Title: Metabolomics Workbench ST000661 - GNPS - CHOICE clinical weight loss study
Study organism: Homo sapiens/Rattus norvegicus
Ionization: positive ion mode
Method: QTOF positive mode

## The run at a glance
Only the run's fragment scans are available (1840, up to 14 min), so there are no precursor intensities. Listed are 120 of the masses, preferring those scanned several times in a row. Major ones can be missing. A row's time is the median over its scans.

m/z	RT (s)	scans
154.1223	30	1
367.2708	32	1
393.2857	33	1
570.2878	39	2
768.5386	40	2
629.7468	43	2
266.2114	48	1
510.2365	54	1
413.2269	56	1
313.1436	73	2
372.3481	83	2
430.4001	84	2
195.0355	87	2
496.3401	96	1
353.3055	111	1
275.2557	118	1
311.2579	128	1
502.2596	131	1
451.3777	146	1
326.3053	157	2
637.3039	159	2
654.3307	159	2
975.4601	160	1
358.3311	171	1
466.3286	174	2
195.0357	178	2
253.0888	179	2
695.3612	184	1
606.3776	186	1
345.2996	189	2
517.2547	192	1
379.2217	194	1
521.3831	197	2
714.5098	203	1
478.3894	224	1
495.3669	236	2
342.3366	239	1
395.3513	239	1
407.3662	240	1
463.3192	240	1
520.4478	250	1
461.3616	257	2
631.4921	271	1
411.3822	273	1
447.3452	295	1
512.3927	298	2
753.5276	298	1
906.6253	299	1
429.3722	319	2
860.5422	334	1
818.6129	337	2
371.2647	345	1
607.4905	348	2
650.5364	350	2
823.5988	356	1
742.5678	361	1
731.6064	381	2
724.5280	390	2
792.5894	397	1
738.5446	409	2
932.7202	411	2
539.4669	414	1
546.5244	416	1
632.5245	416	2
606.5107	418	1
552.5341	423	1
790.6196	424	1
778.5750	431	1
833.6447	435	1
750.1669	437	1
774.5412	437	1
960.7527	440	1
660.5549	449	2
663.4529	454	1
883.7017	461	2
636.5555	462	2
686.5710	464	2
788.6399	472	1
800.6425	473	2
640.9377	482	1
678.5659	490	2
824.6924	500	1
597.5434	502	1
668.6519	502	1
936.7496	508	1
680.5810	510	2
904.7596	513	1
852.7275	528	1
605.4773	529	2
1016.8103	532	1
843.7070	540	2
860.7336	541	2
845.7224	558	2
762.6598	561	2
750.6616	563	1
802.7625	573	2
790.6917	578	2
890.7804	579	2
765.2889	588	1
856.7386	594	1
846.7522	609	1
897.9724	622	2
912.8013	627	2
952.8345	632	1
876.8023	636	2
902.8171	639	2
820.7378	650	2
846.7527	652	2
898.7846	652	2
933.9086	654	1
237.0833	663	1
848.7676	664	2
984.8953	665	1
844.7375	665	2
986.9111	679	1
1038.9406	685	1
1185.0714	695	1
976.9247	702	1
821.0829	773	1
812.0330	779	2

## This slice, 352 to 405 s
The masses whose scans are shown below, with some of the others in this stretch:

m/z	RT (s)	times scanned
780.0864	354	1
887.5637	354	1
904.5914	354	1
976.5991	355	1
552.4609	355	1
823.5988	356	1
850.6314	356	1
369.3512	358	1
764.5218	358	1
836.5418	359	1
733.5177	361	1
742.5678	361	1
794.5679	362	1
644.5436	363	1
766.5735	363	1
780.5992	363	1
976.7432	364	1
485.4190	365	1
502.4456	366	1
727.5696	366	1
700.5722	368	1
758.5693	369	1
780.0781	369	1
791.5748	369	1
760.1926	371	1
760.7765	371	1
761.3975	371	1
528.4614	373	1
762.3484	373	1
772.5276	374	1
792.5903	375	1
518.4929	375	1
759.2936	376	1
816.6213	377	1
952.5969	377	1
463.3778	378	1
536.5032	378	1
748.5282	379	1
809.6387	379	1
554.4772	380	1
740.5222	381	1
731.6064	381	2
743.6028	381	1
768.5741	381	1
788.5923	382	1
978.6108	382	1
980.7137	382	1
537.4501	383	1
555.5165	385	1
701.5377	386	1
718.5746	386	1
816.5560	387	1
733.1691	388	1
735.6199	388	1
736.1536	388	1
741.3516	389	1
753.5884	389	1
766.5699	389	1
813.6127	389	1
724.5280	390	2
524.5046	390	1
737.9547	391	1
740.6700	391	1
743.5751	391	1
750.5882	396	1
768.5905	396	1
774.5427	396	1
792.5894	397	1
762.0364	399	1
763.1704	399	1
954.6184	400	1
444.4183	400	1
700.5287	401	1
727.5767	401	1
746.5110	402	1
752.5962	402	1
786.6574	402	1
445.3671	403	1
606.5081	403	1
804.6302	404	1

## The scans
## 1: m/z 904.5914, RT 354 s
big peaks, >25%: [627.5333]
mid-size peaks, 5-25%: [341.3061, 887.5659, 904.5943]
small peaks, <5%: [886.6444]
[M+NH4]+ of PI 38:4, C47H83O13P (rule-based lipid annotation).
Peak assignments: 904.5943: C47H87NO13P+ (precursor); 887.5659: C47H84O13P+ loss of NH3; 627.5333: C41H71O4+; 341.3061: C21H41O3+

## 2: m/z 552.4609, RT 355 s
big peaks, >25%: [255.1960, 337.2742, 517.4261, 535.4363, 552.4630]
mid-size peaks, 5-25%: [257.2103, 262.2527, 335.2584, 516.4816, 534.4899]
[M+NH4]+ of DG 30:3, C33H58O5 (rule-based lipid annotation). Sum composition; the individual chains are not resolved.
Peak assignments: 552.4630: C33H62NO5+ (precursor); 535.4363: C33H59O5+ loss of NH3; 517.4261: C33H57O4+ loss of H2O + NH3; 337.2742: C21H37O3+; 335.2584: C21H35O3+; 262.2527: C18H32N+; 257.2103: C15H29O3+; 255.1960: C15H27O3+

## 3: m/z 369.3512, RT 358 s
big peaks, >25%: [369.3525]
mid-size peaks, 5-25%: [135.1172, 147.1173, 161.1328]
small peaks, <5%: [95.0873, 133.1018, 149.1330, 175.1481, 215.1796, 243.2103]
Ion formula C27H45+; adduct and structure open. Confidence 1.00. Likely class: Steroids and steroid derivatives.
Peak assignments: 369.3525: C27H45+ (precursor); 243.2103: C18H27+; 215.1796: C16H23+; 175.1481: C13H19+; 161.1328: C12H17+; 149.1330: C11H17+; 147.1173: C11H15+; 135.1172: C10H15+; 133.1018: C10H13+

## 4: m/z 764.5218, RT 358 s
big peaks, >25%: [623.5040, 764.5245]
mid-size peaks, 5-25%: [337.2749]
Lipid: PE 38:6 (C43H74NO8P, [M+H]+).
Peak assignments: 764.5245: C43H75NO8P+ (precursor); 623.5040: C41H67O4+; 337.2749: C21H37O3+

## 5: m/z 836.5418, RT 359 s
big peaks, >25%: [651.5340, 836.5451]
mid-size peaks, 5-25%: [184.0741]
PS 40:6, C46H78NO10P, [M+H]+; phosphatidylserine by its class-specific fragments.

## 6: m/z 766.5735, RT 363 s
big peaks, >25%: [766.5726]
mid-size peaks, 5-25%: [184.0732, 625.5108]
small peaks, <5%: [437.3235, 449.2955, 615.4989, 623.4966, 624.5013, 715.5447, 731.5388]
[M+H]+ of PC O-36:5, C44H80NO7P (rule-based lipid annotation).
Peak assignments: 766.5726: C44H81NO7P+ (precursor); 731.5388: C44H76O6P+ loss of H2O + NH3; 184.0732: C5H15NO4P+

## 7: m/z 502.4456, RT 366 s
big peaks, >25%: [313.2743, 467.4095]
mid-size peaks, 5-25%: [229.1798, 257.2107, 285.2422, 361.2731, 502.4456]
diacylglycerol; DG 26:0; C29H56O5; [M+NH4]+. Sum composition; the individual chains are not resolved.
Peak assignments: 502.4456: C29H60NO5+ (precursor); 467.4095: C29H55O4+ loss of H2O + NH3; 313.2743: C19H37O3+; 285.2422: C17H33O3+; 257.2107: C15H29O3+; 229.1798: C13H25O3+

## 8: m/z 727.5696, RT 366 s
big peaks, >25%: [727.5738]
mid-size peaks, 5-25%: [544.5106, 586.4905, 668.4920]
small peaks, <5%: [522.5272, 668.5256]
Likely formula C39H81N2O6P ([M+Na]+, ion C39H81N2NaO6P+). Confidence 0.87. Likely class: Sphingolipids. A better scan would help confirm this.
Peak assignments: 727.5738: C39H81N2NaO6P+ (precursor); 544.5106: C36H66NO2+; 522.5272: C34H68NO2+

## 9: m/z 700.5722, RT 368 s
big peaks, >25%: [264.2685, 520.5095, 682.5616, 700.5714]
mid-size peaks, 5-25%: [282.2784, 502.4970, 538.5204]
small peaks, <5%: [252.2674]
Level 3: HexCer 18:1;O2/16:0 | C40H77NO8 | [M+H]+.
Peak assignments: 700.5714: C40H78NO8+ (precursor); 682.5616: C40H76NO7+ loss of H2O; 538.5204: C34H68NO3+; 520.5095: C34H66NO2+; 502.4970: C34H64NO+; 282.2784: C18H36NO+; 264.2685: C18H34N+

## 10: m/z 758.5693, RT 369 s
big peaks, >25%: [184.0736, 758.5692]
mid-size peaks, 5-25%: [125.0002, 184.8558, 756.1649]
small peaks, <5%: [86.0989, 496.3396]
Fragments are those of a phosphatidylcholine. Mass fits PC 34:2, C42H80NO8P, as [M+H]+. Only the total of carbons and double bonds is known.
Peak assignments: 758.5692: C42H81NO8P+ (precursor); 184.0736: C5H15NO4P+; 125.0002: C2H6O4P+

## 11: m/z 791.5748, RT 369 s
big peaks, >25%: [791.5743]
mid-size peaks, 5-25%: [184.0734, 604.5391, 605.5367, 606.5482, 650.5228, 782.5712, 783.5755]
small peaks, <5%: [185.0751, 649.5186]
Tentatively the lipid PC O-38:7 (C46H80NO7P, [M+H]+). The selected precursor is its M+1 isotope peak. Confidence 0.66.

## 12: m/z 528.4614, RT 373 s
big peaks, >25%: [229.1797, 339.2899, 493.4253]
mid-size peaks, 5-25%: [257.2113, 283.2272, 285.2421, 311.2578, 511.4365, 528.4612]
DG 10:0_18:1, C31H58O5, [M+NH4]+; diacylglycerol by its class-specific fragments.
Peak assignments: 528.4612: C31H62NO5+ (precursor); 511.4365: C31H59O5+ loss of NH3; 493.4253: C31H57O4+ loss of H2O + NH3; 339.2899: C21H39O3+; 311.2578: C19H35O3+; 285.2421: C17H33O3+; 283.2272: C17H31O3+; 257.2113: C15H29O3+; 229.1797: C13H25O3+

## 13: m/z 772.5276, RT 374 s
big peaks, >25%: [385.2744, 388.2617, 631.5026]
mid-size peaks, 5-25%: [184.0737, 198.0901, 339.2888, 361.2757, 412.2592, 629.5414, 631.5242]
Ion formula C45H75NO7P+; adduct and structure open. Confidence 1.00. Likely class: Glycerophospholipids.
Peak assignments: 631.5242: C40H72O3P+; 388.2617: C20H39NO4P+; 385.2744: C25H37O3+; 361.2757: C23H37O3+; 339.2888: C21H39O3+; 198.0901: C6H17NO4P+; 184.0737: C5H15NO4P+

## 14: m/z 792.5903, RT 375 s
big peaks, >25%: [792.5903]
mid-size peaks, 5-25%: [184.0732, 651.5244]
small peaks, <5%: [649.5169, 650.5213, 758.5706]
ether phosphatidylcholine; PC O-38:6; C46H82NO7P; [M+H]+.
Peak assignments: 792.5903: C46H83NO7P+ (precursor); 184.0732: C5H15NO4P+

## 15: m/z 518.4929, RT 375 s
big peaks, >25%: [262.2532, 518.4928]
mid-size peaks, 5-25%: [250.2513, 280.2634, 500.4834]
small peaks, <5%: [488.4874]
Ion formula C34H64NO2+; adduct and structure open. Confidence 1.00.
Peak assignments: 518.4928: C34H64NO2+ (precursor); 500.4834: C34H62NO+ loss of H2O; 280.2634: C18H34NO+; 262.2532: C18H32N+

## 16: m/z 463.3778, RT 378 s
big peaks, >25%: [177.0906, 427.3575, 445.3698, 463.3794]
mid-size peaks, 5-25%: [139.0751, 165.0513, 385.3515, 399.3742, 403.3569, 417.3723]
Likely formula C29H50O4 ([M+H]+, ion C29H51O4+). Confidence 0.86.
Peak assignments: 463.3794: C29H51O4+ (precursor); 445.3698: C29H49O3+ loss of H2O; 427.3575: C29H47O2+ loss of 2 H2O; 417.3723: C28H49O2+ loss of CH2O2; 403.3569: C27H47O2+ loss of C2H4O2; 177.0906: C11H13O2+; 139.0751: C8H11O2+
Chance of each structure for C29H50O4 [M+H]+: CC1=C(C)C(=O)C2(CCC(C)(O)CCCC(C)CCCC(C)CCCC(C)C)OC2(C)C1=O, p=0.12; Alpha-Tocospiro A, CC(=O)C1(O)C(C)=C(C)C(=O)C12CCC(C)(CCCC(C)CCCC(C)CCCC(C)C)O2, p=0.11; CC1=C(CCC(C)(O)CCCC(C)CCCC(C)CCCC(C)C)C(=O)C2(C)OC2(C)C1=O, p=0.11; CC(=O)C12OC(C)(CCCC(C)CCCC(C)CCCC(C)C)CCC1(O)C(=O)C(C)=C2C, p=0.05; CC1=C2CCC(C)(CCCC(C)CCCC(C)CCCC(C)C)OC23OC3(C)C(C)(O)C1=O, p=0.03; something else, p=0.58

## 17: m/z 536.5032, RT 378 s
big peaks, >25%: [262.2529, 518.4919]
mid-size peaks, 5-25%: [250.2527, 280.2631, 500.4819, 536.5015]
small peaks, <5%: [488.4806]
Likely formula C34H65NO3 ([M+H]+, ion C34H66NO3+). Confidence 1.00. Likely class: Sphingolipids.
Peak assignments: 536.5015: C34H66NO3+ (precursor); 518.4919: C34H64NO2+ loss of H2O; 500.4819: C34H62NO+ loss of 2 H2O; 280.2631: C18H34NO+; 262.2529: C18H32N+; 250.2527: C17H32N+

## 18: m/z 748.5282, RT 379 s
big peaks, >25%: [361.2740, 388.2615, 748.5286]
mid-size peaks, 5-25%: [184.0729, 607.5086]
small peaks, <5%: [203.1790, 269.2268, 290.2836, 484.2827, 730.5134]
Ion formula C43H75NO7P+; adduct and structure open. Confidence 1.00. Likely class: Glycerophospholipids.
Peak assignments: 748.5286: C43H75NO7P+ (precursor); 607.5086: C41H67O3+; 484.2827: C25H43NO6P+; 388.2615: C20H39NO4P+; 361.2740: C23H37O3+; 269.2268: C20H29+; 203.1790: C15H23+; 184.0729: C5H15NO4P+

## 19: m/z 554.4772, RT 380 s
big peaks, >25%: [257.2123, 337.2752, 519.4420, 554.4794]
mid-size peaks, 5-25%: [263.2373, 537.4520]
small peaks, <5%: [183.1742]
[M+NH4]+ of DG 12:0_18:2, C33H60O5 (rule-based lipid annotation). Double-bond positions are not determined.
Peak assignments: 554.4794: C33H64NO5+ (precursor); 537.4520: C33H61O5+ loss of NH3; 519.4420: C33H59O4+ loss of H2O + NH3; 337.2752: C21H37O3+; 263.2373: C18H31O+; 257.2123: C15H29O3+

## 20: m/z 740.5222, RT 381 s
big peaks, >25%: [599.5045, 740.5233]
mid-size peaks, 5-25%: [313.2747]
Level 3: PE 36:4 | C41H74NO8P | [M+H]+.
Peak assignments: 740.5233: C41H75NO8P+ (precursor); 599.5045: C39H67O4+; 313.2747: C19H37O3+

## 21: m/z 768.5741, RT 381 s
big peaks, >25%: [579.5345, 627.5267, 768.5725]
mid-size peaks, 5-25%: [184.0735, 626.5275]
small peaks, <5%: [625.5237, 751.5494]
Lipid: PG 34:0 (C40H79O10P, [M+NH4]+). Only the total of carbons and double bonds is known.
Peak assignments: 768.5725: C40H83NO10P+ (precursor); 751.5494: C40H80O10P+ loss of NH3; 626.5275: C37H73NO4P+; 579.5345: C37H71O4+

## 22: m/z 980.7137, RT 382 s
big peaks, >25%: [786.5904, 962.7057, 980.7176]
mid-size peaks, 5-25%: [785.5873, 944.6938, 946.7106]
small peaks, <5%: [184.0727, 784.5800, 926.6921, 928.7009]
Mass differences fit H2O to 962.7057, 2 H2O to 944.6938. Formula: undetermined. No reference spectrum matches.

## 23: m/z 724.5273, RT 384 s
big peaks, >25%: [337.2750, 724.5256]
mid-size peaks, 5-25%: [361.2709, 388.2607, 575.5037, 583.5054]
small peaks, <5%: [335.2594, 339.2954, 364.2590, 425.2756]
Likely formula C41H74NO7P ([M+H]+, ion C41H75NO7P+). Confidence 0.92. Likely class: Glycerophospholipids. A better scan would help confirm this.
Peak assignments: 724.5256: C41H75NO7P+ (precursor); 575.5037: C37H67O4+; 388.2607: C20H39NO4P+; 337.2750: C21H37O3+; 335.2594: C21H35O3+

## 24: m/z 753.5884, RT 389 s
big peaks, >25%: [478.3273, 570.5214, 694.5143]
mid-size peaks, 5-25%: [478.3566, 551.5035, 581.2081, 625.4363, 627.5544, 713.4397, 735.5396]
Likely the lipid SM 36:1;O2 (C41H83N2O6P, [M+Na]+). A better scan would help confirm this. Confidence 0.81.
Peak assignments: 694.5143: C38H74NNaO6P+ loss of C3H9N; 570.5214: C36H69NNaO2+

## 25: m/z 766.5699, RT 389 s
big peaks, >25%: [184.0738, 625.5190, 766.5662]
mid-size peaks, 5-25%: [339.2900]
Formula: undetermined. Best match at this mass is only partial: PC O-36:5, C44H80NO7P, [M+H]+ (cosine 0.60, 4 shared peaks).

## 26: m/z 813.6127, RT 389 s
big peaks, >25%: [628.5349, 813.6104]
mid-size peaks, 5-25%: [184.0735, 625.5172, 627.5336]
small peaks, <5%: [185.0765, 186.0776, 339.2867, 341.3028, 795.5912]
Likely formula C45H82NO8P ([M+NH4]+, ion C45H86N2O8P+). Confidence 0.87. Likely class: Glycerophospholipids.
Peak assignments: 813.6104: C45H86N2O8P+ (precursor); 184.0735: C5H15NO4P+
Chance of each structure for C45H82NO8P [M+NH4]+: PE-NMe2(18:0/20:4(5Z,8Z,11Z,14Z)), CCCCCC=CCC=CCC=CCC=CCCCC(=O)OC(COC(=O)CCCCCCCCCCCCCCCCC)COP(=O)(O)OCCN(C)C, p=0.06; PE-NMe2(20:3(8Z,11Z,14Z)/18:1(9Z)), CCCCCC=CCC=CCC=CCCCCCCC(=O)OCC(COP(=O)(O)OCCN(C)C)OC(=O)CCCCCCCC=CCCCCCCCC, p=0.05; something else, p=0.89

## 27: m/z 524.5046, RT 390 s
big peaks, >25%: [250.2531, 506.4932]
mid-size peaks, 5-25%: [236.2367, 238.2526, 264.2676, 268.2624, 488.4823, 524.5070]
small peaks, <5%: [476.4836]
Tentatively the lipid Cer 33:1;O2 (C33H65NO3, [M+H]+). Confidence 0.52.
Peak assignments: 524.5070: C33H66NO3+ (precursor); 506.4932: C33H64NO2+ loss of H2O; 488.4823: C33H62NO+ loss of 2 H2O; 268.2624: C17H34NO+; 264.2676: C18H34N+; 250.2531: C17H32N+; 238.2526: C16H32N+; 236.2367: C16H30N+

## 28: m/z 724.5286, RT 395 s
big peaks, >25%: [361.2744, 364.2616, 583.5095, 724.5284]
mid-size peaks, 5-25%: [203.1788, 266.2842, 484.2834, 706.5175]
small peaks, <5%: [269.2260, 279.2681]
Tentatively the lipid PE O-36:5 (C41H74NO7P, [M+H]+). Confidence 0.59.
Peak assignments: 724.5284: C41H75NO7P+ (precursor); 706.5175: C41H73NO6P+ loss of H2O; 583.5095: C39H67O3+; 484.2834: C25H43NO6P+; 364.2616: C18H39NO4P+; 361.2744: C23H37O3+; 279.2681: C19H35O+; 269.2260: C20H29+; 266.2842: C18H36N+; 203.1788: C15H23+

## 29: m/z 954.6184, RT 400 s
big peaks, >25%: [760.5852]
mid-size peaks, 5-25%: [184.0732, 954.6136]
Tentative composition C53H90NNaO10P+. This ion alone may not settle the call. Confidence 0.70.

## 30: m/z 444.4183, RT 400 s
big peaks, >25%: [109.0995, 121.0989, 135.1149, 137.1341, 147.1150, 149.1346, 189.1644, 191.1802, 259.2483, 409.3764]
Formula: undetermined. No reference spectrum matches.

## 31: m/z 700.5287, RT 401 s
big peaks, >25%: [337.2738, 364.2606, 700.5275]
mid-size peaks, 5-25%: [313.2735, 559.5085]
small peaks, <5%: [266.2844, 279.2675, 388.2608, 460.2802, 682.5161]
Tentatively the lipid PE O-34:3 (C39H74NO7P, [M+H]+). Confidence 0.58.
Peak assignments: 700.5275: C39H75NO7P+ (precursor); 682.5161: C39H73NO6P+ loss of H2O; 559.5085: C37H67O3+; 388.2608: C20H39NO4P+; 364.2606: C18H39NO4P+; 337.2738: C21H37O3+; 313.2735: C19H37O3+

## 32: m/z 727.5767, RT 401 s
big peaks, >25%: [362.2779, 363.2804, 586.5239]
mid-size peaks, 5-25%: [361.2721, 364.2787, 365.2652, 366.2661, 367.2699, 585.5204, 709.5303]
Tentative formulas, best first: C41H80N2O6P+, score 0.10. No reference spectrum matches.

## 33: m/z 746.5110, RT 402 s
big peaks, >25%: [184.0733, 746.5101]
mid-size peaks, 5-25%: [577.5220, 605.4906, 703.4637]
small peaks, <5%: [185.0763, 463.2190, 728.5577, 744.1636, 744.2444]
Tentative composition C41H74NNaO7P+. Confidence 0.74. Likely class: Glycerophospholipids.
Peak assignments: 746.5101: C41H74NNaO7P+ (precursor); 605.4906: C39H66NaO3+

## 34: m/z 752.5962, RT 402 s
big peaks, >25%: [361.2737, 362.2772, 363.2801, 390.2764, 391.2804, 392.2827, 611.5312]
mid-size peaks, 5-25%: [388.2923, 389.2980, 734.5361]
Tentative composition C42H84NNaO6P+. This ion alone may not settle the call. Confidence 0.68.

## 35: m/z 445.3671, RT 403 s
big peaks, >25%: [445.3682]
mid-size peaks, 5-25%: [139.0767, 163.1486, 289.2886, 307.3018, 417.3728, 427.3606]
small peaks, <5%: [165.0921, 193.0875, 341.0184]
Tentative composition C29H49O3+. A better scan would help confirm this.

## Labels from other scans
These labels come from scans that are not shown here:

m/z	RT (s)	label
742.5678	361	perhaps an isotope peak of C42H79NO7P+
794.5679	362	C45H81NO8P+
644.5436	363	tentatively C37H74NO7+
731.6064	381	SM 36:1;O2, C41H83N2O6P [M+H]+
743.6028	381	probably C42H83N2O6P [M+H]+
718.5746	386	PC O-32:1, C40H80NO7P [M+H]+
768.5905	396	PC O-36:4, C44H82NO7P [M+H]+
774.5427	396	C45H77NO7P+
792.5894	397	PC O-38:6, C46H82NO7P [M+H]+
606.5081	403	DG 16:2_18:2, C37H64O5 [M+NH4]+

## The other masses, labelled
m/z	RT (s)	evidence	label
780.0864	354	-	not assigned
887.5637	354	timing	probably [M+H]+ of the molecule that gives 904.5914 (PI 38:4)
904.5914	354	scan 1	PI 38:4, C47H83O13P [M+NH4]+
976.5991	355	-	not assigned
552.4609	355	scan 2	DG 30:3, C33H58O5 [M+NH4]+
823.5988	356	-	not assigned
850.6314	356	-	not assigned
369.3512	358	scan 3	C27H45+
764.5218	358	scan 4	PE 38:6, C43H74NO8P [M+H]+
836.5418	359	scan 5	PS 40:6, C46H78NO10P [M+H]+
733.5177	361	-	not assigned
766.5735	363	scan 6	PC O-36:5, C44H80NO7P [M+H]+
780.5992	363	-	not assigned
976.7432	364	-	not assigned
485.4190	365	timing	probably [M+H]+ of the molecule that gives 502.4456 (DG 26:0)
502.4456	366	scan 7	DG 26:0, C29H56O5 [M+NH4]+
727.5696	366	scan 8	probably C39H81N2O6P [M+Na]+
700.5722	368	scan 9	HexCer 18:1;O2/16:0, C40H77NO8 [M+H]+
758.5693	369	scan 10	PC 34:2, C42H80NO8P [M+H]+
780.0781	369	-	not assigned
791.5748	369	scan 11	perhaps an isotope peak of C46H81NO7P+
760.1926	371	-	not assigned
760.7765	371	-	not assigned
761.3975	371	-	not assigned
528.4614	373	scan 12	DG 10:0_18:1, C31H58O5 [M+NH4]+
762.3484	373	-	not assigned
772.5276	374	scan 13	C45H75NO7P+
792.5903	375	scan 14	PC O-38:6, C46H82NO7P [M+H]+
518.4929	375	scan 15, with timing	probably [M+H-H2O]+ of the molecule that gives 536.5032 (C34H65NO3)
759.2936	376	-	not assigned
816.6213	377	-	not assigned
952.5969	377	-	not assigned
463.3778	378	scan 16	probably C29H50O4 [M+H]+
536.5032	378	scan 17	probably C34H65NO3 [M+H]+
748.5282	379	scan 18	C43H75NO7P+
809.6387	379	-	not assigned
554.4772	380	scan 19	DG 12:0_18:2, C33H60O5 [M+NH4]+
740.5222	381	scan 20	PE 36:4, C41H74NO8P [M+H]+
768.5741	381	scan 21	PG 34:0 or its isomer BMP, C40H79O10P [M+NH4]+
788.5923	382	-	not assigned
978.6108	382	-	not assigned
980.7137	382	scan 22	not assigned
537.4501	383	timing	probably [M+H]+ of the molecule that gives 554.4772 (DG 12:0_18:2)
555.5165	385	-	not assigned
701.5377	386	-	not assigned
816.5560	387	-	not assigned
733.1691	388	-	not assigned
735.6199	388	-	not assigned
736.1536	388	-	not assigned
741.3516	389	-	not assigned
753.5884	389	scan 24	likely SM 36:1;O2, C41H83N2O6P [M+Na]+
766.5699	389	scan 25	not assigned
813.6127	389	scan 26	probably C45H82NO8P [M+NH4]+
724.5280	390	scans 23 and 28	tentatively PE O-36:5, C41H74NO7P [M+H]+
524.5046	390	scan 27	tentatively Cer 33:1;O2, C33H65NO3 [M+H]+
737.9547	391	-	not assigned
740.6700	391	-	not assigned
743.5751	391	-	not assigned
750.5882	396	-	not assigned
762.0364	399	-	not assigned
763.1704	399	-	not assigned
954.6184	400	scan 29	tentatively C53H90NNaO10P+
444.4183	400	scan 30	not assigned
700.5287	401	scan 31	tentatively PE O-34:3, C39H74NO7P [M+H]+
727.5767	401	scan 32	not assigned
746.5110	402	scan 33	tentatively C41H74NNaO7P+
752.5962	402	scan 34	tentatively C42H84NNaO6P+
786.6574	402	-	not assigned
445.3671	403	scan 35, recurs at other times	tentatively C29H49O3+ (perhaps background, or a peak's tail)
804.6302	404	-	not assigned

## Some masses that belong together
- At 354 s, 2 masses probably come from one molecule, PI 38:4 (C47H83O13P): 904.5914 [M+NH4]+ and 887.5637 [M+H]+.
- At 366 s, 2 masses probably come from one molecule, DG 26:0 (C29H56O5): 502.4456 [M+NH4]+ and 485.4190 [M+H]+.
- At 378 s, 2 masses probably come from one molecule, C34H65NO3: 536.5032 [M+H]+ and 518.4929 [M+H-H2O]+.
- At 380 s, 2 masses probably come from one molecule, DG 12:0_18:2 (C33H60O5): 554.4772 [M+NH4]+ and 537.4501 [M+H]+.